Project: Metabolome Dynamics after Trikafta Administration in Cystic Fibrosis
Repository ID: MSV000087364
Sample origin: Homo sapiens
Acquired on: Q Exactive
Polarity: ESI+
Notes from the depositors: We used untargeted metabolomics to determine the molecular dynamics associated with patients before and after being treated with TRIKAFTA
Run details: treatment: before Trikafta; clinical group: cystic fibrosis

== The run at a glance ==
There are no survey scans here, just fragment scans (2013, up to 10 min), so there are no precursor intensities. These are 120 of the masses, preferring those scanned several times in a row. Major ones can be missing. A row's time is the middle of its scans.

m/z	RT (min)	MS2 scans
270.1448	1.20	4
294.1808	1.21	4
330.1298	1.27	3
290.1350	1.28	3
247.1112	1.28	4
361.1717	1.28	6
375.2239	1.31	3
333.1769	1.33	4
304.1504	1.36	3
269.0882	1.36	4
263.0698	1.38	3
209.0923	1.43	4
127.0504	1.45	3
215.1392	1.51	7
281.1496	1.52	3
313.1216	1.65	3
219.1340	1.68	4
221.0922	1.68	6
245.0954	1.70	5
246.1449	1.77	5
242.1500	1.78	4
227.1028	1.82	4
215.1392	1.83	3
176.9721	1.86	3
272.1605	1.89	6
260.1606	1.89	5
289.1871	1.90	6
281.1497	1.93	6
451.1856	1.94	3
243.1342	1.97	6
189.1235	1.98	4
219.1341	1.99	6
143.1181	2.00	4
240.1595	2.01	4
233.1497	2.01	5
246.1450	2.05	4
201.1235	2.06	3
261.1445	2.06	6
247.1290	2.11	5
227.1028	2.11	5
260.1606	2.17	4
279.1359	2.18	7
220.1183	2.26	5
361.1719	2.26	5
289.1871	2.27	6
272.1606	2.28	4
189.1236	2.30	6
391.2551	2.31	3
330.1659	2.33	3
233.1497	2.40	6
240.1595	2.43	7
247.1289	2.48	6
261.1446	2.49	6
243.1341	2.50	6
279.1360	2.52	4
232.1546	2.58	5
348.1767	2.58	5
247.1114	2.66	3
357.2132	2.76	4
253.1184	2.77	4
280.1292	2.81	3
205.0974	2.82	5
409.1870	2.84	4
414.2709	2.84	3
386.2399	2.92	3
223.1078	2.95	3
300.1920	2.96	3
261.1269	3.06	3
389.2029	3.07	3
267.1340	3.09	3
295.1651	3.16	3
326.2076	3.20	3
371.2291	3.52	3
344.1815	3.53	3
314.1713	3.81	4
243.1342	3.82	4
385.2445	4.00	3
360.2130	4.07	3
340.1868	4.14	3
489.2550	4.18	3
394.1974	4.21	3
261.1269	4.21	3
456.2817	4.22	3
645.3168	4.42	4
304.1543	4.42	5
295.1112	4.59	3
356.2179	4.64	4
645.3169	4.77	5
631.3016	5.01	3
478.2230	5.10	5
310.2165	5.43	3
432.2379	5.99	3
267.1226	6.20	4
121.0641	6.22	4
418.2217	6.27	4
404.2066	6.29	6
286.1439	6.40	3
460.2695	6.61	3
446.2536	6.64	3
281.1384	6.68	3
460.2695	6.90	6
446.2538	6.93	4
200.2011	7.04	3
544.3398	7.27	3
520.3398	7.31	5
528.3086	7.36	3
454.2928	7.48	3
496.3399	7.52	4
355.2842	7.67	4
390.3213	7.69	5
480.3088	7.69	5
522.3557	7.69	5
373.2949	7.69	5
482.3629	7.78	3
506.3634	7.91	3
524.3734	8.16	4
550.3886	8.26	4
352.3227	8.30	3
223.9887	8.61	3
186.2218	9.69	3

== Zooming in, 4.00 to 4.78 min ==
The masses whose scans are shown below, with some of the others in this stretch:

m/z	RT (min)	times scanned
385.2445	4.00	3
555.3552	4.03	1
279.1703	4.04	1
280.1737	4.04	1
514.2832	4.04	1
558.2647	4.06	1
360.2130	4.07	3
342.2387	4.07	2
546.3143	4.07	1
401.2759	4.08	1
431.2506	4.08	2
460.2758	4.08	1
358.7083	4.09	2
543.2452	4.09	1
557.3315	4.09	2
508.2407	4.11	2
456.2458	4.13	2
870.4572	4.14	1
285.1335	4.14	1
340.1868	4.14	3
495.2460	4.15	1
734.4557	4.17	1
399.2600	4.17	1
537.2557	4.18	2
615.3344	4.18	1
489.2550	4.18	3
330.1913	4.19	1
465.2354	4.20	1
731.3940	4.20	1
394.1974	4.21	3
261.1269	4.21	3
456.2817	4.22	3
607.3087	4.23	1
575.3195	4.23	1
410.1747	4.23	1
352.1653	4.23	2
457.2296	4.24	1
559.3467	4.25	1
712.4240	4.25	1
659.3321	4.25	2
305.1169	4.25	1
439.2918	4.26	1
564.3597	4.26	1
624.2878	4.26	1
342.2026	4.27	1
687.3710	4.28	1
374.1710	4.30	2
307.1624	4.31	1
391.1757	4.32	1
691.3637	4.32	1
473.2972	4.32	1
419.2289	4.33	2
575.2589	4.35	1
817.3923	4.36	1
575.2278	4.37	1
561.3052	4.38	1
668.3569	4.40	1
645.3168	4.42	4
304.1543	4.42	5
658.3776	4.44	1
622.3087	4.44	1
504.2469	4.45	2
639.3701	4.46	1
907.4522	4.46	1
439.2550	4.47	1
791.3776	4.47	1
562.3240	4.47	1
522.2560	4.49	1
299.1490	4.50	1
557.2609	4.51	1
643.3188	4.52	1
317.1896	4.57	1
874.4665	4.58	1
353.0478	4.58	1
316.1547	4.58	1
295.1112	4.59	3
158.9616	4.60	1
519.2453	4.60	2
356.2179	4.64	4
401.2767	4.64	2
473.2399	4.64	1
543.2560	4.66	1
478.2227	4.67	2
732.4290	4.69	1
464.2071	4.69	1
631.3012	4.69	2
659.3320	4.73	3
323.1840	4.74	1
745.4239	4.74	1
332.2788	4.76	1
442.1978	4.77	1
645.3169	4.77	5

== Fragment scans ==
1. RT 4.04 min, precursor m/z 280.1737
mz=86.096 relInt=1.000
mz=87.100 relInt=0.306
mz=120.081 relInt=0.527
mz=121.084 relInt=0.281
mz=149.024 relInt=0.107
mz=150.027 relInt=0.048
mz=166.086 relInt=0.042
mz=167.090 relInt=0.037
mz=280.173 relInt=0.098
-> Best ion formula, uncertain: C15H23N2O3+. The selected precursor is its M+1 isotope peak.

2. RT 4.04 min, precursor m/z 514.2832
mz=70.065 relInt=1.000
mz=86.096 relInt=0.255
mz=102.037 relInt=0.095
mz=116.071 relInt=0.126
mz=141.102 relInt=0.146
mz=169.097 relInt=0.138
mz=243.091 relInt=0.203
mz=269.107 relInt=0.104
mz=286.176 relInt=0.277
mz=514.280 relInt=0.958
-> Low-mass fragments fit 169.097 C8H13N2O2+, 141.102 C7H13N2O+, 116.071 C5H10NO2+, 86.096 C5H12N+, 70.065 C4H8N+. Possible markers: 86.096 (leucine or isoleucine immonium), 70.065 (proline immonium).

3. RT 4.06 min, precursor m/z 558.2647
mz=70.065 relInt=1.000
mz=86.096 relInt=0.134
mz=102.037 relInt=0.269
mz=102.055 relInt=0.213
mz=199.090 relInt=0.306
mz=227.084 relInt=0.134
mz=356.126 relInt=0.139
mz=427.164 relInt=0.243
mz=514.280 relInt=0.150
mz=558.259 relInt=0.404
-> Low-mass fragments fit 102.055 C4H8NO2+, 86.096 C5H12N+, 70.065 C4H8N+. Possible markers: 70.065 (proline immonium).

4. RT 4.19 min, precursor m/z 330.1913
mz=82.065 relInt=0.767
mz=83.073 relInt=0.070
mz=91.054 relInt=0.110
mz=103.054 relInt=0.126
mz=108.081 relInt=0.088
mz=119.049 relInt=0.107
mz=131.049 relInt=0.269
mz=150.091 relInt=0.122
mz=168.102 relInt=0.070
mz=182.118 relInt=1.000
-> Best ion formula, uncertain: C16H28NO6+.
Assigned peaks: 182.118: C10H16NO2+ | 168.102: C9H14NO2+ | 150.091: C9H12NO+ | 131.049: C9H7O+ | 119.049: C8H7O+ | 108.081: C7H10N+ | 103.054: C8H7+ | 91.054: C7H7+ | 82.065: C5H8N+

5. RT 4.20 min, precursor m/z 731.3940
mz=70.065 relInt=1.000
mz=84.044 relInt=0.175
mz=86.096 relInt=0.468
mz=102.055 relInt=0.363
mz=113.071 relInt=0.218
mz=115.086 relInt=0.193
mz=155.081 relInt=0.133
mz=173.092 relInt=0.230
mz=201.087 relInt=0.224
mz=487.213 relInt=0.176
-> Low-mass fragments fit 173.092 C7H13N2O3+, 115.086 C5H11N2O+, 113.071 C5H9N2O+, 102.055 C4H8NO2+, 86.096 C5H12N+, 84.044 C4H6NO+, 70.065 C4H8N+. Possible markers: 86.096 (leucine or isoleucine immonium), 84.044 (glutamate or glutamine fragment), 70.065 (proline immonium).

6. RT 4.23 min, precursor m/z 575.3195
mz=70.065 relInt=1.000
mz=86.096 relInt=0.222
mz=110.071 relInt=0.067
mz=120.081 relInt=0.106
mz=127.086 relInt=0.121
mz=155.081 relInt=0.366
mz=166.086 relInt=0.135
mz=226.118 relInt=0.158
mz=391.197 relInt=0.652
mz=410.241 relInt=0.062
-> C28H43N6O7+; most likely C28H42N6O7 as [M+H]+. No structure assigned. Likely class: Polypeptides.
Assigned peaks: 410.241: C19H32N5O5+ | 391.197: C19H27N4O5+ | 226.118: C10H16N3O3+ | 166.086: C9H12NO2+ | 155.081: C7H11N2O2+ | 127.086: C6H11N2O+ | 120.081: C8H10N+ | 110.071: C5H8N3+ | 86.096: C5H12N+ | 70.065: C4H8N+

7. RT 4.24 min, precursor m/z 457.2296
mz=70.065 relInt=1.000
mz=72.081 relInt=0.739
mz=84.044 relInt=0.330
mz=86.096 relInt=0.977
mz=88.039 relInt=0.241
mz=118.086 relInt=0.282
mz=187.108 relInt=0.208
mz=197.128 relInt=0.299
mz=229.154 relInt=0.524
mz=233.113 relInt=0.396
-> C20H33N4O8+; most likely C20H32N4O8 as [M+H]+. No structure assigned. Likely class: Polypeptides.
Ranked candidates for C20H32N4O8 [M+H]+: CCC(C)C(NC(=O)C1CCC(=O)N1)C(=O)NC(CC(=O)O)C(=O)NC(C(=O)O)C(C)C (in silico): 15% | other: 85%
Assigned peaks: 233.113: C9H17N2O5+ | 229.154: C11H21N2O3+ | 197.128: C10H17N2O2+ | 187.108: C8H15N2O3+ | 118.086: C5H12NO2+ | 88.039: C3H6NO2+ | 86.096: C5H12N+ | 84.044: C4H6NO+ | 72.081: C4H10N+ | 70.065: C4H8N+

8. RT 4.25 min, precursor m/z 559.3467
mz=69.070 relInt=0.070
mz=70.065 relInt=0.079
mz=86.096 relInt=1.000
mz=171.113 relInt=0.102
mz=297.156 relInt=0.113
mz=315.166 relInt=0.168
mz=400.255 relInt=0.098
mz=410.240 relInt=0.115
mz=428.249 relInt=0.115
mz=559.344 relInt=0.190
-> C25H47N6O8+; most likely C25H46N6O8 as [M+H]+. No structure assigned. Likely class: Carboxylic acids and derivatives.
Assigned peaks: 559.344: C25H47N6O8+ (precursor) | 428.249: C19H34N5O6+ | 410.240: C19H32N5O5+ | 400.255: C18H34N5O5+ | 315.166: C13H23N4O5+ | 297.156: C13H21N4O4+ | 171.113: C8H15N2O2+ | 86.096: C5H12N+ | 70.065: C4H8N+ | 69.070: C5H9+

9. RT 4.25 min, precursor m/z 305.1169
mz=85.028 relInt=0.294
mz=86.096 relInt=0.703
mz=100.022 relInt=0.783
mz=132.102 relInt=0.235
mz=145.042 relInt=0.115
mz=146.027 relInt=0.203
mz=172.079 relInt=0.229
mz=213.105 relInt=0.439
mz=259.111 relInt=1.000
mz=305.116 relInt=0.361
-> C12H21N2O5S+; most likely C12H20N2O5S as [M+H]+. No structure assigned. Likely class: Carboxylic acids and derivatives.
Ranked candidates for C12H20N2O5S [M+H]+: CCC(C)C(NC(=O)C1CSCC(C(=O)O)N1)C(=O)O (in silico): 5% | CCC(C)C(NC(=O)C1CSC(C)(C(=O)O)N1)C(=O)O (in silico): 4% | CCC(C)C(NC(=O)C1(C)NC(C(=O)O)CS1)C(=O)O (in silico): 3% | other: 88%
Assigned peaks: 305.116: C12H21N2O5S+ (precursor) | 259.111: C11H19N2O3S+ | 213.105: C10H17N2OS+ | 172.079: C8H14NOS+ | 146.027: C5H8NO2S+ | 145.042: C5H9N2OS+ | 132.102: C6H14NO2+ | 100.022: C4H6NS+ | 86.096: C5H12N+ | 85.028: C4H5O2+

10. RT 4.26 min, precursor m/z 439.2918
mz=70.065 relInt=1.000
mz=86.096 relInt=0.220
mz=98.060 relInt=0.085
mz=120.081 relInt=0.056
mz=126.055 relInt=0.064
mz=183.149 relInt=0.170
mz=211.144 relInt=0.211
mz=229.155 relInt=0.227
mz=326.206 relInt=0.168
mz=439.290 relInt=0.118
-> C22H39N4O5+; most likely C22H38N4O5 as [M+H]+. No structure assigned. Likely class: Polypeptides.
Ranked candidates for C22H38N4O5 [M+H]+: CC(C)CC(N)C(=O)N1CCCC1C(=O)N1CCCC1C(=O)NC(CC(C)C)C(=O)O: 4% | CCC(C)C(NC(=O)C1CCCN1C(=O)C1CCCN1C(=O)C(N)CC(C)C)C(=O)O (in silico): 4% | CCC(C)C(N)C(=O)N1CCCC1C(=O)N1CCCC1C(=O)NC(C(=O)O)C(C)CC (in silico): 3% | CCC(C)C(N)C(=O)N1CCCC1C(=O)N1CCCC1C(=O)NC(CC(C)C)C(=O)O (in silico): 3% | other: 86%
Assigned peaks: 439.290: C22H39N4O5+ (precursor) | 326.206: C16H28N3O4+ | 229.155: C11H21N2O3+ | 211.144: C11H19N2O2+ | 183.149: C10H19N2O+ | 126.055: C6H8NO2+ | 120.081: C8H10N+ | 98.060: C5H8NO+ | 86.096: C5H12N+ | 70.065: C4H8N+

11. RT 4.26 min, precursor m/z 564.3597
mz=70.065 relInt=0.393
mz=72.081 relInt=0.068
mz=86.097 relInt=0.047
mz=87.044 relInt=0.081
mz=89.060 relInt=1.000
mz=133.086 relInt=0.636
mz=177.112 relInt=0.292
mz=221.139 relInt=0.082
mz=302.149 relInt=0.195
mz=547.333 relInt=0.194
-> Ion formula C24H54NO13+; adduct and structure open. Likely class: Organooxygen compounds.
Assigned peaks: 547.333: C24H51O13+ | 221.139: C10H21O5+ | 177.112: C8H17O4+ | 133.086: C6H13O3+ | 89.060: C4H9O2+ | 87.044: C4H7O2+

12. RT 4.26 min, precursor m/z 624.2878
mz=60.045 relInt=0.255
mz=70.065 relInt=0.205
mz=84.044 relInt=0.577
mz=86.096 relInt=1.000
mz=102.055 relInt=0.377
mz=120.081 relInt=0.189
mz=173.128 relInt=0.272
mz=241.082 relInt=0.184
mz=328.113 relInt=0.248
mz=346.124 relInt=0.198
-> C28H42N5O11+; most likely C28H41N5O11 as [M+H]+. No structure assigned. Likely class: Polypeptides.
Ranked candidates for C28H41N5O11 [M+H]+: CC(C)CC(NC(=O)C(CO)NC(=O)C(CCC(=O)O)NC(=O)C(N)CCC(=O)O)C(=O)NC(Cc1ccccc1)C(=O)O (in silico): 10% | other: 90%
Assigned peaks: 346.124: C13H20N3O8+ | 328.113: C25H14N+ | 241.082: C10H13N2O5+ | 173.128: C8H17N2O2+ | 120.081: C8H10N+ | 102.055: C4H8NO2+ | 86.096: C5H12N+ | 84.044: C4H6NO+ | 70.065: C4H8N+ | 60.045: C2H6NO+

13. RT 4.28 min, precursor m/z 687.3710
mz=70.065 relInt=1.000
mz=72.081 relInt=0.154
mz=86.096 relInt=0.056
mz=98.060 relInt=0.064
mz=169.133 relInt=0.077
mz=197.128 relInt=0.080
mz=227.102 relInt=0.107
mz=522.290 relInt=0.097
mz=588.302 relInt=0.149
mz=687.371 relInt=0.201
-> C34H51N6O9+; most likely C34H50N6O9 as [M+H]+. No structure assigned. Likely class: Polypeptides.
Ranked candidates for C34H50N6O9 [M+H]+: CC(C)C(N)C(=O)N1CCCC1C(=O)N1CCCC1C(=O)NC(CCC(=O)O)C(=O)NC(C(=O)NC(Cc1ccccc1)C(=O)O)C(C)C (in silico): 11% | other: 89%
Assigned peaks: 687.371: C34H51N6O9+ (precursor) | 588.302: C29H42N5O8+ | 522.290: C25H40N5O7+ | 227.102: C10H15N2O4+ | 197.128: C10H17N2O2+ | 169.133: C9H17N2O+ | 98.060: C5H8NO+ | 86.096: C5H12N+ | 72.081: C4H10N+ | 70.065: C4H8N+

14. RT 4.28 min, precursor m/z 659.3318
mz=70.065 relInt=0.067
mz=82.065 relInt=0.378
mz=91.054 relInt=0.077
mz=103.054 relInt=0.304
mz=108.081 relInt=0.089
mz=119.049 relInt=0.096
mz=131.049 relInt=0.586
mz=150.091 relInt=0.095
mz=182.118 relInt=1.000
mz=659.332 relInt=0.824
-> [M+H]+ of C38H46N2O8; a weak lead is COC(=O)C1C(OC(=O)C2C(c3ccccc3)C(C(=O)OC3CC4CCC(C3C(=O)OC)N4C)C2c2ccccc2)CC2CCC1N2C or something close to it.
Ranked candidates: COC(=O)C1C(OC(=O)C2C(c3ccccc3)C(C(=O)OC3CC4CCC(C3C(=O)OC)N4C)C2c2ccccc2)CC2CCC1N2C as [M+H]+: 27% | COC(=O)C1C(OC(=O)C2C(C(=O)OC3CC4CCC(C3C(=O)OC)N4C)C(c3ccccc3)C2c2ccccc2)CC2CCC1N2C as [M+H]+: 24% | Methylecgonine cinnamate, COC(=O)C1C(OC(=O)C=Cc2ccccc2)CC2CCC1N2C as [2M+H]+: 15% | other: 34%
Assigned peaks: 659.332: C38H47N2O8+ (precursor) | 182.118: C10H16NO2+ | 150.091: C9H12NO+ | 131.049: C9H7O+ | 119.049: C8H7O+ | 108.081: C7H10N+ | 103.054: C8H7+ | 91.054: C7H7+ | 82.065: C5H8N+ | 70.065: C4H8N+

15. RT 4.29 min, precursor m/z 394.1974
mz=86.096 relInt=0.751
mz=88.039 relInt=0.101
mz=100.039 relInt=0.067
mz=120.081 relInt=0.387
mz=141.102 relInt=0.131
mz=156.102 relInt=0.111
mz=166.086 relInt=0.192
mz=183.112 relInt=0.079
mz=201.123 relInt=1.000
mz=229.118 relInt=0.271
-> [M+H]+ of C19H27N3O6; a weak lead is Asp-Ile-Phe, CCC(C)C(NC(=O)C(N)CC(=O)O)C(=O)NC(Cc1ccccc1)C(=O)O or something close to it. Likely class: Polypeptides.
Assigned peaks: 229.118: C10H17N2O4+ | 201.123: C9H17N2O3+ | 183.112: C9H15N2O2+ | 166.086: C9H12NO2+ | 156.102: C8H14NO2+ | 141.102: C7H13N2O+ | 120.081: C8H10N+ | 100.039: C4H6NO2+ | 88.039: C3H6NO2+ | 86.096: C5H12N+

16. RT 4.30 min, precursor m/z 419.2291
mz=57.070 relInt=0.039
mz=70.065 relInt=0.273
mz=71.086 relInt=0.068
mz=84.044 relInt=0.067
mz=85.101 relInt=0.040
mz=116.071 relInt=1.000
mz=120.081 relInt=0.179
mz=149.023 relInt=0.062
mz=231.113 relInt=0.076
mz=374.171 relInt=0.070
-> [M+H]+ of C21H30N4O5; a weak lead is CC(C)CC(NC(=O)C(Cc1c[nH]c2ccccc12)NC(=O)C(N)C(C)O)C(=O)O or something close to it. A better scan would help confirm this.
Assigned peaks: 374.171: C19H24N3O5+ | 231.113: C13H15N2O2+ | 149.023: C8H5O3+ | 120.081: C8H10N+ | 116.071: C5H10NO2+ | 85.101: C6H13+ | 84.044: C4H6NO+ | 71.086: C5H11+ | 70.065: C4H8N+

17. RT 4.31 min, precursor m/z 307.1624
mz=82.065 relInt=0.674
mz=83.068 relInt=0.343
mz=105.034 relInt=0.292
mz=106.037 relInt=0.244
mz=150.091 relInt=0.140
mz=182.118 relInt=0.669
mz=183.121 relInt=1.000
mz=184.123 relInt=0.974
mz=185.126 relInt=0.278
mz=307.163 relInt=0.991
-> Low-mass fragments fit 150.091 C9H12NO+, 82.065 C5H8N+.

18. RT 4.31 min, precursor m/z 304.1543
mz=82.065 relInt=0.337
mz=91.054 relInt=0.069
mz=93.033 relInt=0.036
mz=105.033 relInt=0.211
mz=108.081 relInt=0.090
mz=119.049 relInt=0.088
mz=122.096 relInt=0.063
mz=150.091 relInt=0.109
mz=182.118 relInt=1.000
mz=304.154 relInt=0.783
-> [M+H]+ of Cocaine (C17H21NO4); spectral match. O(C(=O)c1ccccc1)C1CC2CCC(C1C(=O)OC)N2C A positional isomer or stereoisomer could give the same spectrum.
Assigned peaks: 304.154: C17H22NO4+ (precursor) | 182.118: C10H16NO2+ (*C1CC2CCC(C1C(=O)OC)N2C) | 150.091: C9H12NO+ | 122.096: C8H12N+ | 119.049: C8H7O+ | 108.081: C7H10N+ | 105.033: C7H5O+ benzoyl | 93.033: C6H5O+ | 91.054: C7H7+ | 82.065: C5H8N+

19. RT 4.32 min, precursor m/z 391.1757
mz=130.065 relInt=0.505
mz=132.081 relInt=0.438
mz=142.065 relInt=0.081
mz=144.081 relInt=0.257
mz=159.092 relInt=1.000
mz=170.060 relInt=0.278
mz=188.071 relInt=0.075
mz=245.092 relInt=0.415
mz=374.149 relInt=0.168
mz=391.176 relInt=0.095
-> Level 2: H-trp-trp-oh | C22H22N4O3 | [M+H]+ | NC(Cc1c[nH]c2ccccc12)C(=O)NC(Cc1c[nH]c2ccccc12)C(=O)O.
Assigned peaks: 391.176: C22H23N4O3+ (precursor) | 374.149: C22H20N3O3+ | 245.092: C13H13N2O3+ | 188.071: C11H10NO2+ (*C(Cc1c[nH]c2ccccc12)C(=O)O) | 170.060: C11H8NO+ | 159.092: C10H11N2+ tryptophan immonium | 144.081: C10H10N+ | 142.065: C10H8N+ | 132.081: C9H10N+ (*Cc1c[nH]c2ccccc12) | 130.065: C9H8N+ indolylmethyl (quinolinium)

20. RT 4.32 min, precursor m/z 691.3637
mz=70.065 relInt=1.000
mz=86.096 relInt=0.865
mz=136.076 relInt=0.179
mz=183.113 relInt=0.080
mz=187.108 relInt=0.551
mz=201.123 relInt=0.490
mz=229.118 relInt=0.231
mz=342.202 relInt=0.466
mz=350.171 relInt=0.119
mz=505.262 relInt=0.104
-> C33H51N6O10+; most likely C33H50N6O10 as [M+H]+. No structure assigned. Likely class: Polypeptides.
Assigned peaks: 505.262: C20H37N6O9+ | 350.171: C17H24N3O5+ | 342.202: C16H28N3O5+ | 229.118: C10H17N2O4+ | 201.123: C9H17N2O3+ | 187.108: C8H15N2O3+ | 183.113: C9H15N2O2+ | 136.076: C8H10NO+ | 86.096: C5H12N+ | 70.065: C4H8N+

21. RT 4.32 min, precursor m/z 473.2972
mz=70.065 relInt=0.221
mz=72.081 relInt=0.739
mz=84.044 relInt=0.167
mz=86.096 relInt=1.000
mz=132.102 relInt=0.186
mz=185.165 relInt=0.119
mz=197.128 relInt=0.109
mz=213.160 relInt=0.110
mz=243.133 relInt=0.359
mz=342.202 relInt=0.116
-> C22H41N4O7+; most likely C22H40N4O7 as [M+H]+. No structure assigned.
Assigned peaks: 342.202: C16H28N3O5+ | 243.133: C11H19N2O4+ | 213.160: C11H21N2O2+ | 197.128: C10H17N2O2+ | 185.165: C10H21N2O+ | 132.102: C6H14NO2+ | 86.096: C5H12N+ | 84.044: C4H6NO+ | 72.081: C4H10N+ | 70.065: C4H8N+

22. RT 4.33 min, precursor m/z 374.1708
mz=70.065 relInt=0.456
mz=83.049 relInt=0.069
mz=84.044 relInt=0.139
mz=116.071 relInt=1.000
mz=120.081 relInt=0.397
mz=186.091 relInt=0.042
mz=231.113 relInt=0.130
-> [M+H]+ of C19H23N3O5; a weak lead is O=C1CCC(C(=O)NC(Cc2ccccc2)C(=O)N2CCCC2C(=O)O)N1 or something close to it.
Assigned peaks: 231.113: C13H15N2O2+ | 186.091: C12H12NO+ | 120.081: C8H10N+ | 116.071: C5H10NO2+ | 84.044: C4H6NO+ | 83.049: C5H7O+ | 70.065: C4H8N+

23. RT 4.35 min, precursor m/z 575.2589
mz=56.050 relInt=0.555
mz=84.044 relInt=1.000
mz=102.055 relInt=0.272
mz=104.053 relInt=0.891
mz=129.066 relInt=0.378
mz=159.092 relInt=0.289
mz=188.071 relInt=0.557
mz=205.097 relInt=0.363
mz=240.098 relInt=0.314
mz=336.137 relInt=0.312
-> Low-mass fragments fit 159.092 C10H11N2+, 129.066 C5H9N2O2+, 102.055 C4H8NO2+, 84.044 C4H6NO+, 56.050 C3H6N+. Possible markers: 159.092 (tryptophan immonium), 84.044 (glutamate or glutamine fragment).

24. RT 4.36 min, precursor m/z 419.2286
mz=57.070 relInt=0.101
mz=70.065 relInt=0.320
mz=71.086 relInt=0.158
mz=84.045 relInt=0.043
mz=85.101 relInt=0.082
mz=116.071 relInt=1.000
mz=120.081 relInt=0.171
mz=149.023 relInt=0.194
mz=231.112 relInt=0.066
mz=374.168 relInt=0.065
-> [M+H]+ of C21H30N4O5; a weak lead is CC(C)CC(NC(=O)C(Cc1c[nH]c2ccccc12)NC(=O)C(N)C(C)O)C(=O)O or something close to it. A better scan would help confirm this.
Assigned peaks: 231.112: C13H15N2O2+ | 149.023: C8H5O3+ | 120.081: C8H10N+ | 116.071: C5H10NO2+ | 85.101: C6H13+ | 84.045: C4H6NO+ | 71.086: C5H11+ | 70.065: C4H8N+ | 57.070: C4H9+

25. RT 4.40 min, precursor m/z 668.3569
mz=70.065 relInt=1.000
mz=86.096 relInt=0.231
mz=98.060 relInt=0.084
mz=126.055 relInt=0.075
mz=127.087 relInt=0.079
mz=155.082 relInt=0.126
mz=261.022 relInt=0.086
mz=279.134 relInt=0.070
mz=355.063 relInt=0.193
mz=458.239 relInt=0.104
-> Low-mass fragments fit 155.082 C7H11N2O2+, 127.087 C6H11N2O+, 126.055 C6H8NO2+, 98.060 C5H8NO+, 86.096 C5H12N+, 70.065 C4H8N+. Possible markers: 86.096 (leucine or isoleucine immonium), 70.065 (proline immonium).

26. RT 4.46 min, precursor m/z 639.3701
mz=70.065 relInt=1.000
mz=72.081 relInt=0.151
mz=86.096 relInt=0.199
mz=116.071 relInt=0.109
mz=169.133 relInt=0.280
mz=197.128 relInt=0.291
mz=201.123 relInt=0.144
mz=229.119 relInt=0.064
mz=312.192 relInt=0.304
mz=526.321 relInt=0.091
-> Ranked ion formulas (unconfirmed): C28H52N6NaO9+ 0.12. Low-mass fragments fit 169.133 C9H17N2O+, 116.071 C5H10NO2+, 86.096 C5H12N+, 72.081 C4H10N+, 70.065 C4H8N+. Possible markers: 86.096 (leucine or isoleucine immonium), 70.065 (proline immonium).

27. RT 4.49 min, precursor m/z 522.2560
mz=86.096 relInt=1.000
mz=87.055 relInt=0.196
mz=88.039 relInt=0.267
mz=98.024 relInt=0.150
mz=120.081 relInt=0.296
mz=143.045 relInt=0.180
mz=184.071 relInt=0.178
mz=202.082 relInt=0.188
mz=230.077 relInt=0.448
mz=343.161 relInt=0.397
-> Best ion formula, uncertain: C24H36N5O8+.
Assigned peaks: 343.161: C14H23N4O6+ | 230.077: C8H12N3O5+ | 202.082: C7H12N3O4+ | 184.071: C7H10N3O3+ | 143.045: C5H7N2O3+ | 120.081: C8H10N+ | 98.024: C4H4NO2+ | 88.039: C3H6NO2+ | 87.055: C3H7N2O+ | 86.096: C5H12N+

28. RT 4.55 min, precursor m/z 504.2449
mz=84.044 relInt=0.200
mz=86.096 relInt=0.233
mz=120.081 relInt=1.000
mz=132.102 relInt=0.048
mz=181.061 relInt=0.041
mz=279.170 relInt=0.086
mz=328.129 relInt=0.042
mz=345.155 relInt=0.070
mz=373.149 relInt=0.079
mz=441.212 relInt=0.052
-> C24H34N5O7+; most likely C24H33N5O7 as [M+H]+. No structure assigned. Likely class: Polypeptides.
Assigned peaks: 441.212: C23H29N4O5+ | 345.155: C17H21N4O4+ | 328.129: C17H18N3O4+ | 279.170: C15H23N2O3+ | 181.061: C8H9N2O3+ | 132.102: C6H14NO2+ | 120.081: C8H10N+ | 86.096: C5H12N+ | 84.044: C4H6NO+

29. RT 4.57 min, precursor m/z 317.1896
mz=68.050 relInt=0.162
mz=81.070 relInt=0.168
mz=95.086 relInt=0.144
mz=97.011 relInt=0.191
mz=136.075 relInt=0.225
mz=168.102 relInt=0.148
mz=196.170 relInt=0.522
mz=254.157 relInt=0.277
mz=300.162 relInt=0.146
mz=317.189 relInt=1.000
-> Best ion formula, uncertain: C15H29N2O3S+.
Assigned peaks: 317.189: C15H29N2O3S+ (precursor) | 300.162: C15H26NO3S+ | 254.157: C14H24NOS+ | 196.170: C12H22NO+ | 168.102: C9H14NO2+ | 136.075: C8H10NO+ | 97.011: C5H5S+ | 95.086: C7H11+ | 81.070: C6H9+ | 68.050: C4H6N+

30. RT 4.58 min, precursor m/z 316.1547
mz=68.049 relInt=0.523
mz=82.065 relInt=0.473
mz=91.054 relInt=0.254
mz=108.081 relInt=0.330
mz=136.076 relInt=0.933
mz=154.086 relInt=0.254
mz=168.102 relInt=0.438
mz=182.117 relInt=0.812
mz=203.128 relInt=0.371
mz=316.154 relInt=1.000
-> C18H22NO4+; most likely C18H21NO4 as [M+H]+. No structure assigned.
Ranked candidates for C18H21NO4 [M+H]+: COC(=O)C1C2CCC(CC1OC(=O)C=Cc1ccccc1)N2 (in silico): 18% | CN1C2CCC1C(C(=O)O)C(OC(=O)C=Cc1ccccc1)C2: 10% | other: 72%
Assigned peaks: 316.154: C18H22NO4+ (precursor) | 182.117: C10H16NO2+ | 168.102: C9H14NO2+ | 154.086: C8H12NO2+ | 136.076: C8H10NO+ | 108.081: C7H10N+ | 91.054: C7H7+ | 82.065: C5H8N+ | 68.049: C4H6N+

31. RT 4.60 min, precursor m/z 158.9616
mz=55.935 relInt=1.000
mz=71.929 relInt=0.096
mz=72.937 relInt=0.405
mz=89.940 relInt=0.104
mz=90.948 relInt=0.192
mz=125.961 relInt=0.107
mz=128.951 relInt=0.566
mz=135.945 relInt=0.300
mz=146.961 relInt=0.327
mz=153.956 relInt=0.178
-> Reads as salt cluster ion.

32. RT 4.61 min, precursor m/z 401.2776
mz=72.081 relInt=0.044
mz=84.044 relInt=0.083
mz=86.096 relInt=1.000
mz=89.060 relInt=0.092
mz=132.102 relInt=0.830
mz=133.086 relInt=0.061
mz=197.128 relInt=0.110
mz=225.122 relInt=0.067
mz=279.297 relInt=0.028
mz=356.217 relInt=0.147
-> Low-mass fragments fit 133.086 C6H13O3+, 132.102 C6H14NO2+, 89.060 C4H9O2+, 86.096 C5H12N+, 84.044 C4H6NO+. Possible markers: 86.096 (leucine or isoleucine immonium).

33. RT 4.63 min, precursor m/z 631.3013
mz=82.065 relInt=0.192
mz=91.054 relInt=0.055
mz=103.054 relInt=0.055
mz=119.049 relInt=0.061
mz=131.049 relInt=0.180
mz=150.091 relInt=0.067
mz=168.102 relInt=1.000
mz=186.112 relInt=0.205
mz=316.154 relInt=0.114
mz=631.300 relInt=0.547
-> Best ion formula, uncertain: C36H43N2O8+.
Assigned peaks: 631.300: C36H43N2O8+ (precursor) | 316.154: C18H22NO4+ | 186.112: C9H16NO3+ | 168.102: C9H14NO2+ | 150.091: C9H12NO+ | 131.049: C9H7O+ | 119.049: C8H7O+ | 103.054: C8H7+ | 91.054: C7H7+ | 82.065: C5H8N+

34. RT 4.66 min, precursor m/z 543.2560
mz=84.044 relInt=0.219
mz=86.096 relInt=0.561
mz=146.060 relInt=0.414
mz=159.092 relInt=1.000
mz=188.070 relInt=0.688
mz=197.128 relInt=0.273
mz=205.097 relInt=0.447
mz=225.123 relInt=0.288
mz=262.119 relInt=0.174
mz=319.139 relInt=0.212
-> Best ion formula, uncertain: C26H35N6O7+.
Assigned peaks: 319.139: C15H19N4O4+ | 262.119: C13H16N3O3+ | 225.123: C11H17N2O3+ | 205.097: C11H13N2O2+ | 197.128: C10H17N2O2+ | 188.070: C11H10NO2+ | 159.092: C10H11N2+ | 146.060: C9H8NO+ | 86.096: C5H12N+ | 84.044: C4H6NO+

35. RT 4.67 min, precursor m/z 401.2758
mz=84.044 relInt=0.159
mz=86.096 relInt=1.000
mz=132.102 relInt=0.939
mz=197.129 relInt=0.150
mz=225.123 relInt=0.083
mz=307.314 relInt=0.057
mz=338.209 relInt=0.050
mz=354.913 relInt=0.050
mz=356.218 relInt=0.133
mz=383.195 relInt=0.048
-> Ranked ion formulas (unconfirmed): C19H37N4O5+ 0.67. If right, neutral C19H36N4O5, [M+H]+. If C19H37N4O5+: assigned ions: 356.218 C17H30N3O5+, 225.123 C11H17N2O3+, 197.129 C10H17N2O2+, 132.102 C6H14NO2+, 86.096 C5H12N+, 84.044 C4H6NO+. Mass differences fit C2H7N to 356.218.

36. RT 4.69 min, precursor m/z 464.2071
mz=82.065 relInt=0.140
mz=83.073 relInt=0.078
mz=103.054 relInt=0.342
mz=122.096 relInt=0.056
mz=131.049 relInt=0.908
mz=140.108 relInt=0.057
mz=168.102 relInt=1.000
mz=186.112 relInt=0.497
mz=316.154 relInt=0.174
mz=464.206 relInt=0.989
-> Ranked ion formulas (unconfirmed): C27H30NO6+ 0.88; C19H34N3O8S+ 0.10. If right, neutral C27H29NO6, [M+H]+. If C27H30NO6+: fragments: 316.154 C18H22NO4+, 186.112 C9H16NO3+, 168.102 C9H14NO2+, 140.108 C8H14NO+, 131.049 C9H7O+, 122.096 C8H12N+, 103.054 C8H7+, 82.065 C5H8N+.

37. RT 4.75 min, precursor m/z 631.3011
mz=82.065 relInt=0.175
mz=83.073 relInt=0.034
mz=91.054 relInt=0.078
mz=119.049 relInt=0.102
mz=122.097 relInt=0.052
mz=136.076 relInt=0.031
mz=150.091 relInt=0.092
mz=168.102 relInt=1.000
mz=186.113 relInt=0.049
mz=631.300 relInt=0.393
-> Best ion formula, uncertain: C36H43N2O8+.
Assigned peaks: 631.300: C36H43N2O8+ (precursor) | 186.113: C9H16NO3+ | 168.102: C9H14NO2+ | 150.091: C9H12NO+ | 122.097: C8H12N+ | 119.049: C8H7O+ | 91.054: C7H7+ | 82.065: C5H8N+

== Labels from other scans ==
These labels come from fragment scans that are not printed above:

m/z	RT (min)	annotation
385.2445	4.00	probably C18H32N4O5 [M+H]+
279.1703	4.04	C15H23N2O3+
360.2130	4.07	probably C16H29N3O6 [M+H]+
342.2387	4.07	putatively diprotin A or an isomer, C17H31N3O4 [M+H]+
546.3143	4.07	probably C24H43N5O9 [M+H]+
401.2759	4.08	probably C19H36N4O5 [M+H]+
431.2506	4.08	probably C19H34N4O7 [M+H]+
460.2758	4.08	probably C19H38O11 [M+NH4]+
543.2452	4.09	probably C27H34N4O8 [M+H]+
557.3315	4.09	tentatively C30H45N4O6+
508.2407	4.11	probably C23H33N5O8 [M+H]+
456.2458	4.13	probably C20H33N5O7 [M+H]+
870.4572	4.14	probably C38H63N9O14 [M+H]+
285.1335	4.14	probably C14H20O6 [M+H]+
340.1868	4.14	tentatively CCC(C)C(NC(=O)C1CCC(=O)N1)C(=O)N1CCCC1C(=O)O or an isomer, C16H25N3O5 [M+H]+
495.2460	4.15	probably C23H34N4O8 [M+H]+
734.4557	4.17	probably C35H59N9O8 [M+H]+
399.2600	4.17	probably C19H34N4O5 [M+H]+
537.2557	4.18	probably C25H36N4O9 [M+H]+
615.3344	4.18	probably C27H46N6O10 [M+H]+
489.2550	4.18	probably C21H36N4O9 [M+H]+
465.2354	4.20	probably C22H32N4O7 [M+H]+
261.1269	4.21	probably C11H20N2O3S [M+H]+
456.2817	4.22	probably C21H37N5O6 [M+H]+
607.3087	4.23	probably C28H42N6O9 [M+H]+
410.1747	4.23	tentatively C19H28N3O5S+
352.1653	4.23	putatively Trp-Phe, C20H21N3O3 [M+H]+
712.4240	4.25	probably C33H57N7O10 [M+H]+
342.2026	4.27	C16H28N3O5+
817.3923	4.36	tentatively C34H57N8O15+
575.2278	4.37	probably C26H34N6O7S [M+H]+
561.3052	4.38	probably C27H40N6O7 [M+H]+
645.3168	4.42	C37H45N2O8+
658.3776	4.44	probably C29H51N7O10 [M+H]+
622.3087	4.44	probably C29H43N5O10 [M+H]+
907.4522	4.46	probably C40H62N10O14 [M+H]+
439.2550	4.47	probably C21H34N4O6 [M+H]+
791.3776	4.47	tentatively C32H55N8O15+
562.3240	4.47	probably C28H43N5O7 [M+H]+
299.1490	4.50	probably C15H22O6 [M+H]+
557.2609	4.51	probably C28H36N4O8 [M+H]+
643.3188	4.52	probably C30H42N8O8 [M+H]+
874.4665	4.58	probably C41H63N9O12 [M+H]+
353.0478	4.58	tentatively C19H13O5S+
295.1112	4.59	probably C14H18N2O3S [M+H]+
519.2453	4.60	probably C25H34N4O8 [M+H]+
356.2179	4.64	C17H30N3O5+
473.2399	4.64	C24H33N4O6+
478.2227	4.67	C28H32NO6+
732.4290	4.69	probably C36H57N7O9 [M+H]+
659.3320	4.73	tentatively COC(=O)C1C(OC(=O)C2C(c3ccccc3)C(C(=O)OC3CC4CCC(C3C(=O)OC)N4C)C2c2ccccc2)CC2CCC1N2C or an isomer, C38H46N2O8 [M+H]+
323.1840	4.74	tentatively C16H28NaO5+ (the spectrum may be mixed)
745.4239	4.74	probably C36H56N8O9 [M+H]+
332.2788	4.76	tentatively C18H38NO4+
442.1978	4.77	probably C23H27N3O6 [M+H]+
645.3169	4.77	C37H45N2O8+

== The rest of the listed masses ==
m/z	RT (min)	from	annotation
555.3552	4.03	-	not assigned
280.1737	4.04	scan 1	perhaps an isotope peak of C15H23N2O3+
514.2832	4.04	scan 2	not assigned
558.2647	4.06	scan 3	not assigned
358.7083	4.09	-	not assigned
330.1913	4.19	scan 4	tentatively C16H28NO6+
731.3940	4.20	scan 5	not assigned
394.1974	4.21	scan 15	tentatively Asp-Ile-Phe or an isomer, C19H27N3O6 [M+H]+
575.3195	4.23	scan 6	probably C28H42N6O7 [M+H]+
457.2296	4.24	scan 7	probably C20H32N4O8 [M+H]+
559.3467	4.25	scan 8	probably C25H46N6O8 [M+H]+
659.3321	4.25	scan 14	tentatively COC(=O)C1C(OC(=O)C2C(c3ccccc3)C(C(=O)OC3CC4CCC(C3C(=O)OC)N4C)C2c2ccccc2)CC2CCC1N2C or an isomer, C38H46N2O8 [M+H]+
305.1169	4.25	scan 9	probably C12H20N2O5S [M+H]+
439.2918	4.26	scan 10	probably C22H38N4O5 [M+H]+
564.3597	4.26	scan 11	C24H54NO13+
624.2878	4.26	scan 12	probably C28H41N5O11 [M+H]+
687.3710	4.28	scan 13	probably C34H50N6O9 [M+H]+
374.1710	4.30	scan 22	tentatively O=C1CCC(C(=O)NC(Cc2ccccc2)C(=O)N2CCCC2C(=O)O)N1 or an isomer, C19H23N3O5 [M+H]+
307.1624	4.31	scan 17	not assigned
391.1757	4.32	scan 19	putatively H-trp-trp-oh, C22H22N4O3 [M+H]+
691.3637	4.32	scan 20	probably C33H50N6O10 [M+H]+
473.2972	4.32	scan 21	probably C22H40N4O7 [M+H]+
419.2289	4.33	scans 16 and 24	tentatively CC(C)CC(NC(=O)C(Cc1c[nH]c2ccccc12)NC(=O)C(N)C(C)O)C(=O)O or an isomer, C21H30N4O5 [M+H]+
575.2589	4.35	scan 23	not assigned
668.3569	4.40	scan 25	not assigned
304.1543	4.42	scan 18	putatively Cocaine, C17H21NO4 [M+H]+
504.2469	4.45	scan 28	probably C24H33N5O7 [M+H]+
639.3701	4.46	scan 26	not assigned
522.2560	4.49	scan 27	tentatively C24H36N5O8+
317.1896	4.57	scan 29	tentatively C15H29N2O3S+
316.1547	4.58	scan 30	probably C18H21NO4 [M+H]+
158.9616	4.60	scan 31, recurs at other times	probably a salt cluster ion (perhaps background, or a peak's tail)
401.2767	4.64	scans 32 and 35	not assigned
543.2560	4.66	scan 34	tentatively C26H35N6O7+
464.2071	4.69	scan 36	not assigned
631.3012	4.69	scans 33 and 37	tentatively C36H43N2O8+